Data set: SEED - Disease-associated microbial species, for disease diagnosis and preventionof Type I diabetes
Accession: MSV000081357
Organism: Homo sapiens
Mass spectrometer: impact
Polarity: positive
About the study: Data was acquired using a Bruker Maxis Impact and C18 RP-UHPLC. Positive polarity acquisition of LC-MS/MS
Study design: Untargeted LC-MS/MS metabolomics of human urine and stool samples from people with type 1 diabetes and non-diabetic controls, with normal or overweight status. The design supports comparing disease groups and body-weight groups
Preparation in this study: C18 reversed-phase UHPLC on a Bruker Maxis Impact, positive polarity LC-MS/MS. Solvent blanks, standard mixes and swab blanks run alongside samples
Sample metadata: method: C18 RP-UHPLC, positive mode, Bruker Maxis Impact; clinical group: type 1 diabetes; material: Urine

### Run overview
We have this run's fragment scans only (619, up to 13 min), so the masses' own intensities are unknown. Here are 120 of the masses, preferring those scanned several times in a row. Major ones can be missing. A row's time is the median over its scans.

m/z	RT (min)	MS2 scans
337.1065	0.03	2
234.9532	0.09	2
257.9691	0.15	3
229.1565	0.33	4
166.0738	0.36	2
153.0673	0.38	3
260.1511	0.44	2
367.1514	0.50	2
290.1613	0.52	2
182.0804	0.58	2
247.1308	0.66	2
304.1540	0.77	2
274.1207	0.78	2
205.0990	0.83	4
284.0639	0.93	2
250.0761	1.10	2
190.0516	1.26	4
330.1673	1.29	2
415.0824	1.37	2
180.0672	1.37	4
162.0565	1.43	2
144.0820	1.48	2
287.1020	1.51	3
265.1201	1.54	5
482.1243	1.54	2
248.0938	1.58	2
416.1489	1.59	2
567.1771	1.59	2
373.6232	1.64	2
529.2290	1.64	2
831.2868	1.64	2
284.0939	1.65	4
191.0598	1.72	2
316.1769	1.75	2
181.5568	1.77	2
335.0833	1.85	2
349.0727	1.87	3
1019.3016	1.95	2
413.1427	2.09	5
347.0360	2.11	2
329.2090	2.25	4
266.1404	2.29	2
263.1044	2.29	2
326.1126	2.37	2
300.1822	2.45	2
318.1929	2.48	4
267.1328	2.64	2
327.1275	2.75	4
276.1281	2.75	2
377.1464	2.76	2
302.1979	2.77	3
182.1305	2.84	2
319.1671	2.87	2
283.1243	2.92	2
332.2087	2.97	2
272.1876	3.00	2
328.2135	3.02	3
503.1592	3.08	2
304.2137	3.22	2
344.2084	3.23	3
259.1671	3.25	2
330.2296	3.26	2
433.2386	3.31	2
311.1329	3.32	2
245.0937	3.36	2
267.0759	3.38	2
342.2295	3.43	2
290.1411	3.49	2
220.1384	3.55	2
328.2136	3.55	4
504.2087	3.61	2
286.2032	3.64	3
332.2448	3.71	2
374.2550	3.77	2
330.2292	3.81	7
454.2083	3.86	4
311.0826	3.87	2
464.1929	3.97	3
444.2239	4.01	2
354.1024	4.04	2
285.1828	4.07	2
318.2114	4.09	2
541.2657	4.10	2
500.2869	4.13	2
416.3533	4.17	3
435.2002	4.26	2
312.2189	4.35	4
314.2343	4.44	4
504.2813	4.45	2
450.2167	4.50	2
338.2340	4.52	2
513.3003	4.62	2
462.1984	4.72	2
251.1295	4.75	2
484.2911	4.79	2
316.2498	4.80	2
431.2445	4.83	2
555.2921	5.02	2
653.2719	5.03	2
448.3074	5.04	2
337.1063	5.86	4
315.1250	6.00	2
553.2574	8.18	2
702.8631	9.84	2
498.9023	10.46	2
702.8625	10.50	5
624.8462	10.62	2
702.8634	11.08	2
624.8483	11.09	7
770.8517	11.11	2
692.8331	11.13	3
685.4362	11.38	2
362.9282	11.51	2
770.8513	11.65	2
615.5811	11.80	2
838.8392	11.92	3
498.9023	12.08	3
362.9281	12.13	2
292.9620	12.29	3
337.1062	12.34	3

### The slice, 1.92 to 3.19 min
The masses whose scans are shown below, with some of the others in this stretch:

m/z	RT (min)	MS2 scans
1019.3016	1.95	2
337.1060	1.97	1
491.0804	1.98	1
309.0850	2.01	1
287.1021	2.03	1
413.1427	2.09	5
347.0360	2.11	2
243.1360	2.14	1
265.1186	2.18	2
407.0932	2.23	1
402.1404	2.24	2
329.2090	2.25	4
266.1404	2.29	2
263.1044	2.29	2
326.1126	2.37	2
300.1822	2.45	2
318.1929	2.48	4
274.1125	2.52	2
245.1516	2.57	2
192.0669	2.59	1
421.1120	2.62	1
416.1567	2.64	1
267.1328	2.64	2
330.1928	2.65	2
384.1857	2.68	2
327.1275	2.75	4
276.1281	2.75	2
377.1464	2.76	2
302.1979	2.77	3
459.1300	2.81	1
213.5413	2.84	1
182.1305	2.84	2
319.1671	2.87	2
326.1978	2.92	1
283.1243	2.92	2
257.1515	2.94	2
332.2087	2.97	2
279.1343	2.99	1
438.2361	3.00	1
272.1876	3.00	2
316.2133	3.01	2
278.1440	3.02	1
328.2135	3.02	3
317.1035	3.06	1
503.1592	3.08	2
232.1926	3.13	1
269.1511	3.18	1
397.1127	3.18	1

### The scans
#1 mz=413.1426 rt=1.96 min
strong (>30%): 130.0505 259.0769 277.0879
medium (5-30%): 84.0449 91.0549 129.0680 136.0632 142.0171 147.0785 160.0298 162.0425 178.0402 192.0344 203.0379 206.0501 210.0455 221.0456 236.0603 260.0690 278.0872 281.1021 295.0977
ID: Ion formula C15H21N6O8+; adduct and structure open. Estimated probability 0.99. Likely class: Purine nucleosides.
Annotated peaks: 84.0449 C4H6NO+; 91.0549 C7H7+; 129.0680 C5H9N2O2+; 130.0505 C5H8NO3+; 136.0632 C5H6N5+; 147.0785 C5H11N2O3+; 162.0425 C6H4N5O+; 221.0456 C11H9O5+ (loss of C4H12N6O3); 260.0690 C12H10N3O4+ (loss of C3H11N3O4); 281.1021 C10H13N6O4+ (loss of C5H8O4); 295.0977 C14H11N6O2+

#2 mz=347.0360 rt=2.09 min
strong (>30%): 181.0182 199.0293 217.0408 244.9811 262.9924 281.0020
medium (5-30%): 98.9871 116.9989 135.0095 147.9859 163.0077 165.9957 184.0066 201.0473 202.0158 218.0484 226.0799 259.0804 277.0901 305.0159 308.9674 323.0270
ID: Reads as metal adduct ion. Estimated probability 0.58.

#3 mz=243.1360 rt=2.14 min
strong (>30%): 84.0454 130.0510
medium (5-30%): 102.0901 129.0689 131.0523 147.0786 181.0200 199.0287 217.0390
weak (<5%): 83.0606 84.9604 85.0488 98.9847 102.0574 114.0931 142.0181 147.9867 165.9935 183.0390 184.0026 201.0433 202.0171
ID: Likely formula C11H18N2O4 ([M+H]+, ion C11H19N2O4+). This scan alone may not settle the call. Estimated probability 0.72.
Annotated peaks: 84.0454 C4H6NO+ (loss of C7H13NO3); 130.0510 C5H8NO3+ (loss of C6H11NO); 147.0786 C5H11N2O3+ (loss of C6H8O)

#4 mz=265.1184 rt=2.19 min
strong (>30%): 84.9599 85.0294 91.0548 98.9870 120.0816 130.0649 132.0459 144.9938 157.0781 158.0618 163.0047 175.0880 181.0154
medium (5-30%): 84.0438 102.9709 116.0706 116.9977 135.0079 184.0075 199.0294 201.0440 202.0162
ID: Comes out with scan 3, and together they fit one molecule, C11H18N2O4, as [M+H]+ there and [M+Na]+ here. Without that clue: Low-mass fragments fit 120.0816 C8H10N+, 116.0706 C5H10NO2+, 91.0548 C7H7+, 85.0294 C4H5O2+.

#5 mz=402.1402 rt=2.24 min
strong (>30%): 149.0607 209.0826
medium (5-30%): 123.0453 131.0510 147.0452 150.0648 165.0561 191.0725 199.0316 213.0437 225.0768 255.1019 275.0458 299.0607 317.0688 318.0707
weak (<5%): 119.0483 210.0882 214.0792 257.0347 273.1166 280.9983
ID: Likely formula C17H20O10 ([M+NH4]+, ion C17H24NO10+). Estimated probability 0.94.
Chance of each structure for C17H20O10 [M+NH4]+: 18% O=C1CCC(Cc2ccc(O)c(OC3OC(C(=O)O)C(O)C(O)C3O)c2)O1; 10% O=C1CCC(Cc2ccc(OC3OC(C(=O)O)C(O)C(O)C3O)c(O)c2)O1; 72% something else
Annotated peaks: 123.0453 C7H7O2+; 131.0510 C9H7O+; 147.0452 C9H7O2+; 149.0607 C9H9O2+; 165.0561 C9H9O3+; 191.0725 C11H11O3+; 209.0826 C11H13O4+ (loss of C6H11NO6); 225.0768 C11H13O5+ (loss of C6H11NO5); 255.1019 C16H15O3+; 317.0688 C16H13O7+

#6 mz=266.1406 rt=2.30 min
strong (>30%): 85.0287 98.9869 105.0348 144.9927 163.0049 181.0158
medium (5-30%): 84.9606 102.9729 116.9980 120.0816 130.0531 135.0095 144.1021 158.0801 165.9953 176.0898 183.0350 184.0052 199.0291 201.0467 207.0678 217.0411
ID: Best ion formula, uncertain: C14H20NO4+. Much of the strong signal is not assigned to this ion.

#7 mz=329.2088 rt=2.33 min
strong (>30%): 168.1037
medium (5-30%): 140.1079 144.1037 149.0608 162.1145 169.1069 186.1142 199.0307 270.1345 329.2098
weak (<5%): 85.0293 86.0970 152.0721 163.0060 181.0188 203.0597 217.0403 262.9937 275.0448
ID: Likely formula C16H28N2O5 ([M+H]+, ion C16H29N2O5+). Estimated probability 0.79.
Chance of each structure for C16H28N2O5 [M+H]+: 18% C[N+](C)(C)CC(CC(=O)[O-])OC(=O)CCC(=O)N1CCCCC1 (in silico); 82% something else
Annotated peaks: 85.0293 C4H5O2+; 140.1079 C8H14NO+ (loss of C8H15NO4); 144.1037 C7H14NO2+ (loss of C9H15NO3); 149.0608 C9H9O2+; 162.1145 C7H16NO3+ (loss of C9H13NO2); 168.1037 C9H14NO2+ (loss of C7H15NO3); 186.1142 C9H16NO3+ (loss of C7H13NO2); 270.1345 C13H20NO5+ (loss of C3H9N); 329.2098 C16H29N2O5+ precursor

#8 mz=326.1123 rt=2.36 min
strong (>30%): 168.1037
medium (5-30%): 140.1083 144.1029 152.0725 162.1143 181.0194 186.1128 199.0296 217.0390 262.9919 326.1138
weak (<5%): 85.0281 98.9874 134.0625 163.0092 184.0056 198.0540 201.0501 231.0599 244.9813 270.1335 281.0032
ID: Likely formula C15H17N3O4 ([M+Na]+, ion C15H17N3NaO4+). Estimated probability 0.76. Likely class: Carboxylic acids and derivatives.
Chance of each structure for C15H17N3O4 [M+Na]+: 35% indol-3-ylacetylglutamine, NC(=O)CCC(NC(=O)Cc1c[nH]c2ccccc12)C(=O)O; 65% something else
Annotated peaks: 140.1083 C8H14NO+ (loss of C7H3N2NaO3); 144.1029 C7H14NO2+ (loss of C8H3N2NaO2); 152.0725 C8H10NO2+ (loss of C7H7N2NaO2); 168.1037 C9H14NO2+ (loss of C6H3N2NaO2); 326.1138 C15H17N3NaO4+ precursor

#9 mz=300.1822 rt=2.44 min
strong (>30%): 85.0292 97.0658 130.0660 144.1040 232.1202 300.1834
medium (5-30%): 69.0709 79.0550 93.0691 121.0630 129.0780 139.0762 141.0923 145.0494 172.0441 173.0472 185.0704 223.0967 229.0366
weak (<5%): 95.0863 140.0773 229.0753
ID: [M+H]+ of CAR 8:2;O, C15H25NO5 (rule-based lipid annotation). The places of the oxygens and of any double bond are not determined.
Annotated peaks: 69.0709 C5H9+; 79.0550 C6H7+; 85.0292 C4H5O2+; 95.0863 C7H11+; 97.0658 C6H9O+; 130.0660 C9H8N+; 139.0762 C8H11O2+ (loss of C7H15NO3); 141.0923 C8H13O2+ (loss of C7H13NO3); 144.1040 C7H14NO2+ (loss of C8H12O3); 145.0494 C6H9O4+ (loss of C9H17NO); 223.0967 C12H15O4+; 232.1202 C10H18NO5+ (loss of C5H8)

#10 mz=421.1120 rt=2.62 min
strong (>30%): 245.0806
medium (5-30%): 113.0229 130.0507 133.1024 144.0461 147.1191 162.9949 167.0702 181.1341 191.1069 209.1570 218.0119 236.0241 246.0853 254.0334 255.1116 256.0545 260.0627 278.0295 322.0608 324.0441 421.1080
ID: Neutral losses: C6H8O6 to 245.0806. Low-mass fragments fit 147.1191 C11H15+, 133.1024 C10H13+, 130.0507 C5H8NO3+.

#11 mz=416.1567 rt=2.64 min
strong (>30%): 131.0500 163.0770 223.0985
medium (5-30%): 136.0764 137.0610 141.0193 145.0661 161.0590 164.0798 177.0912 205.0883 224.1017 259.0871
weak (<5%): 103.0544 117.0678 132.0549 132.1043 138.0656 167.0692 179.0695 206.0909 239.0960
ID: Likely formula C18H22O10 ([M+NH4]+, ion C18H26NO10+). Estimated probability 0.96.
Chance of each structure for C18H22O10 [M+NH4]+: 25% COc1cc(CC2CCC(=O)O2)ccc1OC1OC(C(=O)O)C(O)C(O)C1O; 7% COc1ccc(CC2CCC(=O)O2)cc1OC1OC(C(=O)O)C(O)C(O)C1O; 68% something else
Annotated peaks: 103.0544 C8H7+; 131.0500 C9H7O+; 137.0610 C8H9O2+; 141.0193 C6H5O4+; 145.0661 C10H9O+; 163.0770 C10H11O2+; 177.0912 C11H13O2+; 205.0883 C12H13O3+; 223.0985 C12H15O4+ (loss of C6H11NO6)

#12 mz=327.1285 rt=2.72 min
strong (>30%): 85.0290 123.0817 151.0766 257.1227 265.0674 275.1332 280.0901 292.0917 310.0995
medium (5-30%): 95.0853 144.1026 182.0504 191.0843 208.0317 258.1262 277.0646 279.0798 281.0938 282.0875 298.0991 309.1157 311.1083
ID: Likely formula C19H19ClN2O ([M+H]+, ion C19H20ClN2O+). Estimated probability 0.93. Likely class: Benzazepines.
Chance of each structure for C19H19ClN2O [M+H]+: 18% OC1Cc2cccnc2C(=C2CCNCC2)c2ccc(Cl)cc21; 15% OC1Cc2cc(Cl)ccc2C(=C2CCNCC2)c2ncccc21; 67% something else
Annotated peaks: 95.0853 C7H11+; 123.0817 C8H11O+; 182.0504 C10H11ClO+•; 257.1227 C19H15N+•; 265.0674 C17H12ClN+•; 280.0901 C18H15ClN+ (loss of CH5NO); 292.0917 C19H15ClN+ (loss of H2O + NH3); 309.1157 C19H18ClN2+ (loss of H2O); 310.0995 C19H17ClNO+ (loss of NH3); 311.1083 C19H18ClNO+•

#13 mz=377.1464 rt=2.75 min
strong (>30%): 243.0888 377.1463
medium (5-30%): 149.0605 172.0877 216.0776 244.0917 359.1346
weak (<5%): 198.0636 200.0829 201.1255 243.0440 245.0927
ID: Level 3: C17H20N4O6 | [M+H]+ | Riboflavin or isomer | Cc1cc2nc3c(=O)[nH]c(=O)nc-3n(CC(O)C(O)C(O)CO)c2cc1C.
Annotated peaks: 172.0877 C10H10N3+; 200.0829 C11H10N3O+ (loss of C6H11NO5); 377.1463 C17H21N4O6+ precursor

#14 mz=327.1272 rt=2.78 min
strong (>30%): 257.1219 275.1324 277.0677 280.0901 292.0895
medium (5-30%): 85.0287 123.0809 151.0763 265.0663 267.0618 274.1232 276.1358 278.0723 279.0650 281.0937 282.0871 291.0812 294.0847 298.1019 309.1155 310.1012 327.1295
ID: Likely formula C19H19ClN2O ([M+H]+, ion C19H20ClN2O+). Estimated probability 0.95.
Chance of each structure for C19H19ClN2O [M+H]+: 18% OC1Cc2cccnc2C(=C2CCNCC2)c2ccc(Cl)cc21; 15% OC1Cc2cc(Cl)ccc2C(=C2CCNCC2)c2ncccc21; 67% something else
Annotated peaks: 123.0809 C8H11O+; 257.1219 C19H15N+•; 265.0663 C17H12ClN+•; 274.1232 C16H19ClN2+•; 277.0677 C18H12ClN+•; 280.0901 C18H15ClN+ (loss of CH5NO); 292.0895 C19H15ClN+ (loss of H2O + NH3); 294.0847 C19H15ClO+•; 298.1019 C18H17ClNO+ (loss of CH3N); 309.1155 C19H18ClN2+ (loss of H2O); 310.1012 C19H17ClNO+ (loss of NH3); 327.1295 C19H20ClN2O+ precursor

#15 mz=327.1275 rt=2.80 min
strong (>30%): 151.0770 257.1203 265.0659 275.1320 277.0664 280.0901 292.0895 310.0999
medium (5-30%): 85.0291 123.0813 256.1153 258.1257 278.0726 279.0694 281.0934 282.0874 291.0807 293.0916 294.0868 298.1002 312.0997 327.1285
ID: Likely formula C19H19ClN2O ([M+H]+, ion C19H20ClN2O+). Estimated probability 0.96. Likely class: Benzazepines.
Chance of each structure for C19H19ClN2O [M+H]+: 18% OC1Cc2cccnc2C(=C2CCNCC2)c2ccc(Cl)cc21; 15% OC1Cc2cc(Cl)ccc2C(=C2CCNCC2)c2ncccc21; 67% something else
Annotated peaks: 123.0813 C8H11O+; 257.1203 C19H15N+•; 265.0659 C17H12ClN+•; 277.0664 C18H12ClN+•; 280.0901 C18H15ClN+ (loss of CH5NO); 292.0895 C19H15ClN+ (loss of H2O + NH3); 298.1002 C18H17ClNO+ (loss of CH3N); 310.0999 C19H17ClNO+ (loss of NH3); 327.1285 C19H20ClN2O+ precursor

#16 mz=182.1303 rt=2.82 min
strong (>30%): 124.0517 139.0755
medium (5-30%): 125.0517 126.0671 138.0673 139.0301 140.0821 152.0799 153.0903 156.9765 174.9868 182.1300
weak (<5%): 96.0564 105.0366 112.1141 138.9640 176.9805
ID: Likely formula C9H15N3O ([M+H]+, ion C9H16N3O+). Estimated probability 0.97.
Annotated peaks: 124.0517 C5H6N3O+ (loss of C4H10); 126.0671 C5H8N3O+ (loss of C4H8); 138.0673 C6H8N3O+ (loss of C3H8); 139.0755 C6H9N3O+•; 140.0821 C6H10N3O+ (loss of C3H6); 182.1300 C9H16N3O+ precursor

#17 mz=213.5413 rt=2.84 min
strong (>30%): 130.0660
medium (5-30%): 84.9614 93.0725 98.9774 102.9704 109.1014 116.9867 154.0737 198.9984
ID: Unassigned.

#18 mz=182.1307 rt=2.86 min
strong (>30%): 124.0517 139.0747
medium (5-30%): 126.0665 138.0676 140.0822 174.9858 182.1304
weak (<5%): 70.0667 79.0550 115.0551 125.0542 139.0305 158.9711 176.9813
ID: Likely formula C9H15N3O ([M+H]+, ion C9H16N3O+). Estimated probability 0.98.
Annotated peaks: 124.0517 C5H6N3O+ (loss of C4H10); 126.0665 C5H8N3O+ (loss of C4H8); 138.0676 C6H8N3O+ (loss of C3H8); 139.0747 C6H9N3O+•; 140.0822 C6H10N3O+ (loss of C3H6); 182.1304 C9H16N3O+ precursor

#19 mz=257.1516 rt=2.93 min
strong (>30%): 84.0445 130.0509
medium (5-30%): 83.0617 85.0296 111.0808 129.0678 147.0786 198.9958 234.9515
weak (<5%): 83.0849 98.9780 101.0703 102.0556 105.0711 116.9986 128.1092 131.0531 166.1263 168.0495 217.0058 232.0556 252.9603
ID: Likely formula C12H20N2O4 ([M+H]+, ion C12H21N2O4+). Estimated probability 0.96. Likely class: Carboxylic acids and derivatives.
Chance of each structure for C12H20N2O4 [M+H]+: 15% N(2)-[(2E)-3-methylhex-2-enoyl]-glutamine, CCCC(C)=CC(=O)NC(CCC(N)=O)C(=O)O; 14% 5-amino-2-(hept-2-enoylamino)-5-oxopentanoic acid, CCCCC=CC(=O)NC(CCC(N)=O)C(=O)O (in silico); 71% something else
Annotated peaks: 83.0617 C4H7N2+ (loss of C8H14O4); 84.0445 C4H6NO+ (loss of C8H15NO3); 85.0296 C4H5O2+ (loss of C8H16N2O2); 111.0808 C7H11O+ (loss of C5H10N2O3); 129.0678 C5H9N2O2+ (loss of C7H12O2); 130.0509 C5H8NO3+ (loss of C7H13NO); 147.0786 C5H11N2O3+ (loss of C7H10O)

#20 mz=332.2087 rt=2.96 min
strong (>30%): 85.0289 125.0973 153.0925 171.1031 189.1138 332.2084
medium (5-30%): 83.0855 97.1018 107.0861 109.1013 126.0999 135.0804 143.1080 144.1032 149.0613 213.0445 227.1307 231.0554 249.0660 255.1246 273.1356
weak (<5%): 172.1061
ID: Level 3: CAR 9:1;O2 | C16H29NO6 | [M+H]+.
Annotated peaks: 83.0855 C6H11+; 85.0289 C4H5O2+; 97.1018 C7H13+; 107.0861 C8H11+; 109.1013 C8H13+; 125.0973 C8H13O+; 135.0804 C9H11O+; 143.1080 C8H15O2+ (loss of C8H15NO4); 144.1032 C7H14NO2+ (loss of C9H16O4); 149.0613 C9H9O2+; 153.0925 C9H13O2+ (loss of C7H17NO4); 171.1031 C9H15O3+ (loss of C7H15NO3); 189.1138 C9H17O4+ (loss of C7H13NO2); 227.1307 C12H19O4+ (loss of C4H11NO2); 255.1246 C13H19O5+; 273.1356 C13H21O6+ (loss of C3H9N); 332.2084 C16H30NO6+ precursor

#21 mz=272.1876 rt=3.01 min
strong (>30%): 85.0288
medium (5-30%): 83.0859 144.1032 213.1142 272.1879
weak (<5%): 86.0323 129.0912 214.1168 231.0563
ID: Level 3: CAR 7:1 | C14H25NO4 | [M+H]+.
Annotated peaks: 83.0859 C6H11+ (loss of C8H15NO4); 85.0288 C4H5O2+ (loss of C10H21NO2); 144.1032 C7H14NO2+ (loss of C7H12O2); 213.1142 C11H17O4+ (loss of C3H9N); 272.1879 C14H26NO4+ precursor

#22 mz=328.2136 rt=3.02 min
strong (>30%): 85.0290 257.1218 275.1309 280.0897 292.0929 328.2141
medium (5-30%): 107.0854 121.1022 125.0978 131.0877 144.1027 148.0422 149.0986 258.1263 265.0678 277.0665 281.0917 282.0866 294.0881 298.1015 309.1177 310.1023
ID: [M+H]+ of CAR 10:2;O, C17H29NO5 (rule-based lipid annotation).
Annotated peaks: 85.0290 C4H5O2+; 107.0854 C8H11+; 121.1022 C9H13+; 125.0978 C8H13O+; 144.1027 C7H14NO2+ (loss of C10H16O3); 328.2141 C17H30NO5+ precursor

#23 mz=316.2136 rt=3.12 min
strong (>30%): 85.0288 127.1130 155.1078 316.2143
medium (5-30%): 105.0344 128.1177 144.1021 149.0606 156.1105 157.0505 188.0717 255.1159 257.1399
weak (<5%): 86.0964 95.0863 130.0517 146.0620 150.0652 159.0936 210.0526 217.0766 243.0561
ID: acylcarnitine; CAR 9:1;O; C16H29NO5; [M+H]+. Only the carbons, unsaturation and extra oxygens of the chain are known.
Annotated peaks: 85.0288 C4H5O2+; 105.0344 C7H5O+; 127.1130 C8H15O+ (loss of C8H15NO4); 144.1021 C7H14NO2+ (loss of C9H16O3); 146.0620 C9H8NO+; 149.0606 C9H9O2+; 155.1078 C9H15O2+ (loss of C7H15NO3); 157.0505 C7H9O4+ (loss of C9H21NO); 257.1399 C13H21O5+ (loss of C3H9N); 316.2143 C16H30NO5+ precursor

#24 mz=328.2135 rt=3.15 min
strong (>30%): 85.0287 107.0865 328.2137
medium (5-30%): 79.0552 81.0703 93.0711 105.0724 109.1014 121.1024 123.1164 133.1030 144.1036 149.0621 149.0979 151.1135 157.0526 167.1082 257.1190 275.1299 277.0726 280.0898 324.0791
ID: Level 3: CAR 10:2;O | C17H29NO5 | [M+H]+.
Annotated peaks: 79.0552 C6H7+; 81.0703 C6H9+; 85.0287 C4H5O2+; 93.0711 C7H9+; 107.0865 C8H11+; 109.1014 C8H13+; 121.1024 C9H13+; 133.1030 C10H13+ (loss of C7H17NO5); 144.1036 C7H14NO2+ (loss of C10H16O3); 149.0979 C10H13O+ (loss of C7H17NO4); 151.1135 C10H15O+ (loss of C7H15NO4); 157.0526 C10H7NO+•; 167.1082 C10H15O2+ (loss of C7H15NO3); 328.2137 C17H30NO5+ precursor

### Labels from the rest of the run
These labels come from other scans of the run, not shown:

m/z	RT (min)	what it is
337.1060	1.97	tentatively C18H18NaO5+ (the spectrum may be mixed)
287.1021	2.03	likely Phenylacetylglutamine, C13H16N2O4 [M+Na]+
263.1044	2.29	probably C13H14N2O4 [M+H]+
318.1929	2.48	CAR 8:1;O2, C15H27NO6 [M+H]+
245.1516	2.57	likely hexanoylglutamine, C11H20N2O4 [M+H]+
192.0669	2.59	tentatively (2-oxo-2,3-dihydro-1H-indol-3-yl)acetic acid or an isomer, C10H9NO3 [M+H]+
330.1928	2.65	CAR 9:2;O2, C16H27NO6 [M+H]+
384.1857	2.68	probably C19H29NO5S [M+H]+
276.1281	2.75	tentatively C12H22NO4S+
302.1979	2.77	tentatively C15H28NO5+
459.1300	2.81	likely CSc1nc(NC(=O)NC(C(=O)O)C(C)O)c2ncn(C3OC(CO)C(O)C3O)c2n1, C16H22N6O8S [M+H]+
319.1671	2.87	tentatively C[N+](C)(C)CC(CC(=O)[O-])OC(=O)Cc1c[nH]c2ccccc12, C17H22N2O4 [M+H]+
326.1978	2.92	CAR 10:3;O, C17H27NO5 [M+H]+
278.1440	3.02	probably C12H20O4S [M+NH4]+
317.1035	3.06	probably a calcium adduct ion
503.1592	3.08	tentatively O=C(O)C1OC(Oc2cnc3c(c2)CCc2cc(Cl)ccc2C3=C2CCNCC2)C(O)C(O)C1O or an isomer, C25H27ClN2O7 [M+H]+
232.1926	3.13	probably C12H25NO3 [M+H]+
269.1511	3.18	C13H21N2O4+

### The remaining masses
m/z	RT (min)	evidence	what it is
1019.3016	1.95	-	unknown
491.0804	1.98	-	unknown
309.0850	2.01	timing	probably [M+2Na-H]+ of the molecule that gives 287.1021 (likely Phenylacetylglutamine)
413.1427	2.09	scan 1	C15H21N6O8+
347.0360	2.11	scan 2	probably a metal adduct ion
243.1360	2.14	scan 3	probably C11H18N2O4 [M+H]+
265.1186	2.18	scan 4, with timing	probably [M+Na]+ of the molecule that gives 243.1360 (C11H18N2O4)
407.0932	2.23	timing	probably [M+Na]+ of the molecule that gives 402.1404 (C17H20O10)
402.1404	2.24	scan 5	probably C17H20O10 [M+NH4]+
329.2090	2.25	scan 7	probably C16H28N2O5 [M+H]+
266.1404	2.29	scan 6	tentatively C14H20NO4+ (the spectrum may be mixed)
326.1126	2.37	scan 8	probably C15H17N3O4 [M+Na]+
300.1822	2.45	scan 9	CAR 8:2;O, C15H25NO5 [M+H]+
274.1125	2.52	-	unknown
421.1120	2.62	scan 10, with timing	probably [M+Na]+ of the molecule that gives 416.1567 (C18H22O10)
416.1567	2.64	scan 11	probably C18H22O10 [M+NH4]+
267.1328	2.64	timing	probably [M+Na]+ of the molecule that gives 245.1516 (likely hexanoylglutamine)
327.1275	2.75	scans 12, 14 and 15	probably C19H19ClN2O [M+H]+
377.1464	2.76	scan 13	tentatively Riboflavin or an isomer, C17H20N4O6 [M+H]+
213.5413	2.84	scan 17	unknown
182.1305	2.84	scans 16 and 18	probably C9H15N3O [M+H]+
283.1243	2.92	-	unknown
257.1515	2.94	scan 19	probably C12H20N2O4 [M+H]+
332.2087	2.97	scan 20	CAR 9:1;O2, C16H29NO6 [M+H]+
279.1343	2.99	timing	probably [M+Na]+ of the molecule that gives 257.1515 (C12H20N2O4)
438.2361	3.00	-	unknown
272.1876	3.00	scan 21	CAR 7:1, C14H25NO4 [M+H]+
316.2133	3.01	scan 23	CAR 9:1;O, C16H29NO5 [M+H]+
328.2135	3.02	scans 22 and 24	CAR 10:2;O, C17H29NO5 [M+H]+
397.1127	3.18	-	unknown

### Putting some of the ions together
- At 2.03 min, 2 masses probably come from one molecule, likely Phenylacetylglutamine (C13H16N2O4): 287.1021 [M+Na]+ and 309.0850 [M+2Na-H]+.
- At 2.14 min, 2 masses probably come from one molecule, C11H18N2O4: 243.1360 [M+H]+ and 265.1186 [M+Na]+.
- At 2.24 min, 2 masses probably come from one molecule, C17H20O10: 402.1404 [M+NH4]+ and 407.0932 [M+Na]+.
- At 2.57 min, 2 masses probably come from one molecule, likely hexanoylglutamine (C11H20N2O4): 245.1516 [M+H]+ and 267.1328 [M+Na]+.
- At 2.64 min, 2 masses probably come from one molecule, C18H22O10: 416.1567 [M+NH4]+ and 421.1120 [M+Na]+.
- At 2.94 min, 2 masses probably come from one molecule, C12H20N2O4: 257.1515 [M+H]+ and 279.1343 [M+Na]+.